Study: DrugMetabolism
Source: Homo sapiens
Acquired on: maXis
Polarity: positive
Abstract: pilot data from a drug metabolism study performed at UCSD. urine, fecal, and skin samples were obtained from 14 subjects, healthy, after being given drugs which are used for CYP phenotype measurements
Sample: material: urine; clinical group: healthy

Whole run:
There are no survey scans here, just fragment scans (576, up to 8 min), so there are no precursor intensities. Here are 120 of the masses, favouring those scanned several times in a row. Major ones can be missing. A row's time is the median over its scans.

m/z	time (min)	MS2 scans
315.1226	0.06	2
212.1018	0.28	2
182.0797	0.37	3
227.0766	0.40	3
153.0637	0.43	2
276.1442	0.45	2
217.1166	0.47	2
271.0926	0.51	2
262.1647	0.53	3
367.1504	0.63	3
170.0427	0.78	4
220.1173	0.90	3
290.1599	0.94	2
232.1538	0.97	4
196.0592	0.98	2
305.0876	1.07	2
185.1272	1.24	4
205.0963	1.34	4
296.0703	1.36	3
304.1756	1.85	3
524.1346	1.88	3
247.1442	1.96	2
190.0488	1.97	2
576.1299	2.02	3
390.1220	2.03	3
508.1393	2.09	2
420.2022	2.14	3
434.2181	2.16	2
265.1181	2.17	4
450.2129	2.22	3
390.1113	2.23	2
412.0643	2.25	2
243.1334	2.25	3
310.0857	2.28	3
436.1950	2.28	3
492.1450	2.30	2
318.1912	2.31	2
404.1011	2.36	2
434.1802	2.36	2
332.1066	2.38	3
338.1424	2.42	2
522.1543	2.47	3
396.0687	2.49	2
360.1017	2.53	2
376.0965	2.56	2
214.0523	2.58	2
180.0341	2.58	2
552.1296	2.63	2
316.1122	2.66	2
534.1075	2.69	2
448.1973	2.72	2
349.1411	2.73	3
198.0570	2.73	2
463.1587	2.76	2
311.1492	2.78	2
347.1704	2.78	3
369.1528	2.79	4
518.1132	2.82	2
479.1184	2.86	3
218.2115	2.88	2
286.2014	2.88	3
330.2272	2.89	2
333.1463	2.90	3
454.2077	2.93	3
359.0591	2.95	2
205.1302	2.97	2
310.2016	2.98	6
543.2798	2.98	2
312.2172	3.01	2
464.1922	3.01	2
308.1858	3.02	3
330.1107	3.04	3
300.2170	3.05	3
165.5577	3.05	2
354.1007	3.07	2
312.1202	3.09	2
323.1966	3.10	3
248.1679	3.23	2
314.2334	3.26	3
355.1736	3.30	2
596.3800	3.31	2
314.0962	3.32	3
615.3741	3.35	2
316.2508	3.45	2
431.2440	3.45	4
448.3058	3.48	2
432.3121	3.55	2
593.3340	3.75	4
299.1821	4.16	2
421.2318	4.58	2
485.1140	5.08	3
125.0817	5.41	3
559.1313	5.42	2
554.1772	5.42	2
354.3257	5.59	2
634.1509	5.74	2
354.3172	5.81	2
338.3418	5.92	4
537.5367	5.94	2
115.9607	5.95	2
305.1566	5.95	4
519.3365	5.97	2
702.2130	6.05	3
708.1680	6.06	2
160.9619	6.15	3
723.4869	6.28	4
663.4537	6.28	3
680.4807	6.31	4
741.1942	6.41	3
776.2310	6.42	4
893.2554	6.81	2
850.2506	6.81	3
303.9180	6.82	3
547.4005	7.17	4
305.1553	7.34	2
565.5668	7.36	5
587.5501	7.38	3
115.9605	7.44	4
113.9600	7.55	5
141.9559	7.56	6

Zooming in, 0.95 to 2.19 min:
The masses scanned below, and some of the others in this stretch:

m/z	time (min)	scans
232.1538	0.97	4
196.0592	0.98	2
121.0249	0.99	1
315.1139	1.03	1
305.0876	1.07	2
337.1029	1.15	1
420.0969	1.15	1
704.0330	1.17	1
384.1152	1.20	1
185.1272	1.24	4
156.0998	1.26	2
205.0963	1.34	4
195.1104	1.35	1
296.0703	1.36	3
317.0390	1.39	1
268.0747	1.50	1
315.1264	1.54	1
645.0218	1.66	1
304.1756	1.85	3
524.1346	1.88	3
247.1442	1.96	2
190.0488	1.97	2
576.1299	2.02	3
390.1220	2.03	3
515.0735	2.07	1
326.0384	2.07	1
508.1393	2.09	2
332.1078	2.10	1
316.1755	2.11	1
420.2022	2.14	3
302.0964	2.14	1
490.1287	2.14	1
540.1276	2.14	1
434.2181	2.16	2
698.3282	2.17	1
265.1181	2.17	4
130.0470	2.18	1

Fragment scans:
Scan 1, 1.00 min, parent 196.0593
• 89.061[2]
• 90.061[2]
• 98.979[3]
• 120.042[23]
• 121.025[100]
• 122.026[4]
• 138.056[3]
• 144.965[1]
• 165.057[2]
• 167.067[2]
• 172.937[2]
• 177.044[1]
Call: Neutral losses: C2H5NO2 to 121.025. Ion formula C9H10NO4+; adduct and structure open. This scan alone may not settle the call. Much of the strong signal is not assigned to this ion.

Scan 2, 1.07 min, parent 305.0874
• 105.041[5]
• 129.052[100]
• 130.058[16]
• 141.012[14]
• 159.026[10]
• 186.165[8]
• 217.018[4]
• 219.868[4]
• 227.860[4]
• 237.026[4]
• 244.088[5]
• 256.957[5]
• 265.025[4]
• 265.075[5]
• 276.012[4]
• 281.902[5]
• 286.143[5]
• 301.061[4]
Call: Ion formula C12H17O9+; adduct and structure open. This scan alone may not settle the call. Much of the strong signal is not assigned to this ion.

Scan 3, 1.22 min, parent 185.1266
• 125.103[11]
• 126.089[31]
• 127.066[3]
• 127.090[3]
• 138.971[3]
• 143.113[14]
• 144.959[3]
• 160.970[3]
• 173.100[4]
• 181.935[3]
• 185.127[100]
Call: Ion formula C9H17N2O2+; adduct and structure open. This scan alone may not settle the call.

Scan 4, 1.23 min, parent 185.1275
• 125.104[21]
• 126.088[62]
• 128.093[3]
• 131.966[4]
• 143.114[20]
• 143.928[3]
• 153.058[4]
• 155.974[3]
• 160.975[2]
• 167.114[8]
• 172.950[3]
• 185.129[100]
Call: Ion formula C9H17N2O2+; adduct and structure open. This scan alone may not settle the call. Much of the strong signal is not assigned to this ion.

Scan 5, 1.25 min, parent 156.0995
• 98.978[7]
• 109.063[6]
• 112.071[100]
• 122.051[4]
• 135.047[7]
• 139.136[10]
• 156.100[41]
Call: Tentative composition C6H15NNaO2+.

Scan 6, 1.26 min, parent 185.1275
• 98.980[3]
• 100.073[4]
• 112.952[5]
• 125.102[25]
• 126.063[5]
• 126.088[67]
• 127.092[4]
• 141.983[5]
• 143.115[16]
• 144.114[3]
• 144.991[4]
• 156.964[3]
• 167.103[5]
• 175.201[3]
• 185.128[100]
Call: Ion formula C9H17N2O2+; adduct and structure open. This scan alone may not settle the call. Much of the strong signal is not assigned to this ion.

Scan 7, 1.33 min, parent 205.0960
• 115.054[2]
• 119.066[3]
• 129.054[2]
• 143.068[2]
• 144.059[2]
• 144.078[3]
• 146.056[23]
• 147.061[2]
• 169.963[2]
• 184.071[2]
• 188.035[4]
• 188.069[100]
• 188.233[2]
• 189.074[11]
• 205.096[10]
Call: Neutral losses: NH3 to 188.069. [M+H]+ of C11H12N2O2, probably Tryptophan, NC(Cc1c[nH]c2ccccc12)C(=O)O. This scan alone may not settle the call.
Candidates for C11H12N2O2 [M+H]+, with the chance of each: Tryptophan, NC(Cc1c[nH]c2ccccc12)C(=O)O 0.87 | something else 0.13

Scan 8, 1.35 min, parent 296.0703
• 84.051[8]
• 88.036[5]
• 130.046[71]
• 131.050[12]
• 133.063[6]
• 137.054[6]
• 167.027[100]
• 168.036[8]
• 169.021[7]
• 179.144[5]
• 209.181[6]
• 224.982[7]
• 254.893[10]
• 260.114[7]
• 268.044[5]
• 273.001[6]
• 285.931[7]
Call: Neutral losses: C5H7NO3 to 167.027. Tentative formulas, best first: C12H14N3O4S+ 0.55. Top candidate: [M+H]+ of C12H13N3O4S. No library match.

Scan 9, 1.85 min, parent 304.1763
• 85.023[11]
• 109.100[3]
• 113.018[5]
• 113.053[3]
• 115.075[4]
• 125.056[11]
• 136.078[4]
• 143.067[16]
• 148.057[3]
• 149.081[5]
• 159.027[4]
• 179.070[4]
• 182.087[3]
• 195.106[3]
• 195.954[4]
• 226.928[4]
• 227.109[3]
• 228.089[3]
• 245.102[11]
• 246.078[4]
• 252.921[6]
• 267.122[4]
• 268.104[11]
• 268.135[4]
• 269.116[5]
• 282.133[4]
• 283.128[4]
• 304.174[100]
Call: Neutral losses: C3H9N to 245.102. Tentative composition C14H26NO6+. This scan alone may not settle the call.

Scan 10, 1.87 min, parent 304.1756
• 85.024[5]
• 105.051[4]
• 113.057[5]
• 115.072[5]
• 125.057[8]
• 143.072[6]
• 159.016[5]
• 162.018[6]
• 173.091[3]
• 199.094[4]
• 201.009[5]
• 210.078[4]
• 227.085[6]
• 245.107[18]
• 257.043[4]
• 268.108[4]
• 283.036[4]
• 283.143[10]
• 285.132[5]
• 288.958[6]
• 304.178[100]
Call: Tentative composition C14H26NO6+. This scan alone may not settle the call.

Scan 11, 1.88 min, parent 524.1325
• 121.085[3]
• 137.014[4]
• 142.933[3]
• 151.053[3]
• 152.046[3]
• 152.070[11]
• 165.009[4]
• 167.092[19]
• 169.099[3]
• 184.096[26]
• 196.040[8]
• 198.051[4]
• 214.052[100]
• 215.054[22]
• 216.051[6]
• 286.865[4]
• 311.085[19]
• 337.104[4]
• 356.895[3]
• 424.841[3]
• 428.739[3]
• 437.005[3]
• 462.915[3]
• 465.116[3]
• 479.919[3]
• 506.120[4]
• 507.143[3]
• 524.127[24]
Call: Tentative formulas, best first: C23H27NO11P+ 0.31; C22H26N3O10S+ 0.13. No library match.

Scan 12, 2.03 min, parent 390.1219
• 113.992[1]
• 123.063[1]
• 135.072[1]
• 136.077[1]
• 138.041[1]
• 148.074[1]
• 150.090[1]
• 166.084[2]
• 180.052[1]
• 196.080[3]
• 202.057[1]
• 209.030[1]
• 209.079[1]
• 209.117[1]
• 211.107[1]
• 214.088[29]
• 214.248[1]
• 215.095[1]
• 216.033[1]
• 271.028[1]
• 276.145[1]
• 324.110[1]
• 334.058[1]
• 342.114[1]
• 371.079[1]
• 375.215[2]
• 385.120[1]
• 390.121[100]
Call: Neutral losses: C6H8O6 to 214.088. Likely formula C16H24NO8S ([M]+, ion C16H24NO8S+). This scan alone may not settle the call.
Candidates for C16H24NO8S [M]+, with the chance of each: COc1cc(C=CC(=O)OCC[N+](C)(C)C)cc(OC)c1OS(=O)(=O)O (in silico) 0.12 | something else 0.88

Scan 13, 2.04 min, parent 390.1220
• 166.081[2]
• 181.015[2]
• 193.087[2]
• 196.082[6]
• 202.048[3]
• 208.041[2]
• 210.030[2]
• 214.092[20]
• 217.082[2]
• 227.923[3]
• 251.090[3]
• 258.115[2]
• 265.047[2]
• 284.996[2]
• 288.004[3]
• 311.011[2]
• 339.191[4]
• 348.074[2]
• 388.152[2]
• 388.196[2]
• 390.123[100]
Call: Neutral losses: C3H6 to 348.074, C6H8O6 to 214.092. Likely formula C16H24NO8S ([M]+, ion C16H24NO8S+). This scan alone may not settle the call.
Candidates for C16H24NO8S [M]+, with the chance of each: COc1cc(C=CC(=O)OCC[N+](C)(C)C)cc(OC)c1OS(=O)(=O)O (in silico) 0.12 | something else 0.88

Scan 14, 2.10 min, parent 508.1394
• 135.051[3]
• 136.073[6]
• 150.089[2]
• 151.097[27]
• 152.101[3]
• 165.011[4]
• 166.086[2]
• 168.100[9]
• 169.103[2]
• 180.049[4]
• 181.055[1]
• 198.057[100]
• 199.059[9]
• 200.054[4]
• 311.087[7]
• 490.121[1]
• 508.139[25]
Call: Tentative composition C22H26N3O9S+.
Candidates for C22H25N3O9S [M+H]+, with the chance of each: COc1c(C)cnc(CS(=O)c2nc3ccc(OC4OC(C(=O)O)C(O)C(O)C4O)cc3[nH]2)c1C (in silico) 0.14 | something else 0.86

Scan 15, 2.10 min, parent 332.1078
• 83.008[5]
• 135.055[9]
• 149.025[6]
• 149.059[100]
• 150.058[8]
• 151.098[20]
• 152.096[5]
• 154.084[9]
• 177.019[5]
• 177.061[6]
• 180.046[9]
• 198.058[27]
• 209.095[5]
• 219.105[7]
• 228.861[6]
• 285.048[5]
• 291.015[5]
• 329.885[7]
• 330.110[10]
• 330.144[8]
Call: [M+H]+ of C16H17N3O3S; best candidate, uncertain: COc1c(C)cnc(CS(=O)c2nc3ccc(O)cc3[nH]2)c1C. This scan alone may not settle the call.
Candidates for C16H17N3O3S [M+H]+, with the chance of each: COc1c(C)cnc(CS(=O)c2nc3ccc(O)cc3[nH]2)c1C 0.62 | something else 0.38

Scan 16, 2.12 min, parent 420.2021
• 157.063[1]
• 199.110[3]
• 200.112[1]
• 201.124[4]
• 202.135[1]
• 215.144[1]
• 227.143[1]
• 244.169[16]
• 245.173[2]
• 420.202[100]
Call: Neutral losses: C6H8O6 to 244.169. [M+H]+ of C22H29NO7; a weak lead is O=C(O)C1OC(Oc2ccc3c(c2)C24CCCCC2C(C3)NCC4)C(O)C(O)C1O or something close to it.

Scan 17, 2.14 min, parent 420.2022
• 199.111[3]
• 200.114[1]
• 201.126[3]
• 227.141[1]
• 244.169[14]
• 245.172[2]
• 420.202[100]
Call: Neutral losses: C6H8O6 to 244.169. [M+H]+ of C22H29NO7; a weak lead is O=C(O)C1OC(Oc2ccc3c(c2)C24CCCCC2C(C3)NCC4)C(O)C(O)C1O or something close to it.

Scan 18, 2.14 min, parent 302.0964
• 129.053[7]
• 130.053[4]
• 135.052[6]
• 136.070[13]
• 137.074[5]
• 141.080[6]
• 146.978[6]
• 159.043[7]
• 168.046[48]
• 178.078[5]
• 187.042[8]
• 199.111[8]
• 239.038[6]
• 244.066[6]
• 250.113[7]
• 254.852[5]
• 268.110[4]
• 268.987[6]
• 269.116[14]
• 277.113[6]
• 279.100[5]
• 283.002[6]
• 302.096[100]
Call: [M+H]+ of C15H15N3O2S; best candidate, uncertain: Cc1c[nH]c(CSc2nc3ccc(O)cc3[nH]2)c(C)c1=O. This scan alone may not settle the call.
Candidates for C15H15N3O2S [M+H]+, with the chance of each: Cc1c[nH]c(CSc2nc3ccc(O)cc3[nH]2)c(C)c1=O 0.52 | COc1ccnc(CSc2nc3c(O)cccc3[nH]2)c1C (in silico) 0.03 | something else 0.45

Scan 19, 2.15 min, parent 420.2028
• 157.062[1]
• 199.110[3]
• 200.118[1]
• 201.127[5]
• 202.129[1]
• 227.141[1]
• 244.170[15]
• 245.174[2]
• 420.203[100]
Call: Neutral losses: C6H8O6 to 244.170. [M+H]+ of C22H29NO7; a weak lead is O=C(O)C1OC(Oc2ccc3c(c2)C24CCCCC2C(C3)NCC4)C(O)C(O)C1O or something close to it.

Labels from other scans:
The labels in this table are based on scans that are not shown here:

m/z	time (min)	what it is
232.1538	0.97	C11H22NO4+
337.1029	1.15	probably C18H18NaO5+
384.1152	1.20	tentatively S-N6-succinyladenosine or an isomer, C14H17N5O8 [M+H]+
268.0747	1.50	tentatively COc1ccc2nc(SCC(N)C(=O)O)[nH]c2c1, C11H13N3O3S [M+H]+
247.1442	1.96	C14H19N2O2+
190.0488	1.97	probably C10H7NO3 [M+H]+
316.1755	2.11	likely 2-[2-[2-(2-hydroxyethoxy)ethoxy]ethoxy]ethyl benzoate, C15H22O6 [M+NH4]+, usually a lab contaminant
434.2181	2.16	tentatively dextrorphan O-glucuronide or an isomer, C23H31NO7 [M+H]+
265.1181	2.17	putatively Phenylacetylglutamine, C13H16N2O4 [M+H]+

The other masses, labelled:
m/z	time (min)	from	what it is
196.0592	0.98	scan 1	probably C9H10NO4+ (the spectrum may be mixed)
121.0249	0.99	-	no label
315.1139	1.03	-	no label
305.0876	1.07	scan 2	probably C12H17O9+ (the spectrum may be mixed)
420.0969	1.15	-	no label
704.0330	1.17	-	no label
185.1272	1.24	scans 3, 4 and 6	probably C9H17N2O2+
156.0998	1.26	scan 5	tentatively C6H15NNaO2+
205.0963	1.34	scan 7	likely Tryptophan, C11H12N2O2 [M+H]+
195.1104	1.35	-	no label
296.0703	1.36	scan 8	no label
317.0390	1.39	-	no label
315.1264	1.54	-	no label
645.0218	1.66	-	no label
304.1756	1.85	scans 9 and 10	tentatively C14H26NO6+
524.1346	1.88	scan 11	no label
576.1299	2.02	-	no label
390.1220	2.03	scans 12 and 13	probably C16H24NO8S [M]+
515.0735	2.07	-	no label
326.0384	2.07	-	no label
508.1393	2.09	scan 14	tentatively C22H26N3O9S+
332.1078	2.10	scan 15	tentatively COc1c(C)cnc(CS(=O)c2nc3ccc(O)cc3[nH]2)c1C, C16H17N3O3S [M+H]+
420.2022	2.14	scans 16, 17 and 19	tentatively O=C(O)C1OC(Oc2ccc3c(c2)C24CCCCC2C(C3)NCC4)C(O)C(O)C1O or an isomer, C22H29NO7 [M+H]+
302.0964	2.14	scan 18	tentatively Cc1c[nH]c(CSc2nc3ccc(O)cc3[nH]2)c(C)c1=O, C15H15N3O2S [M+H]+
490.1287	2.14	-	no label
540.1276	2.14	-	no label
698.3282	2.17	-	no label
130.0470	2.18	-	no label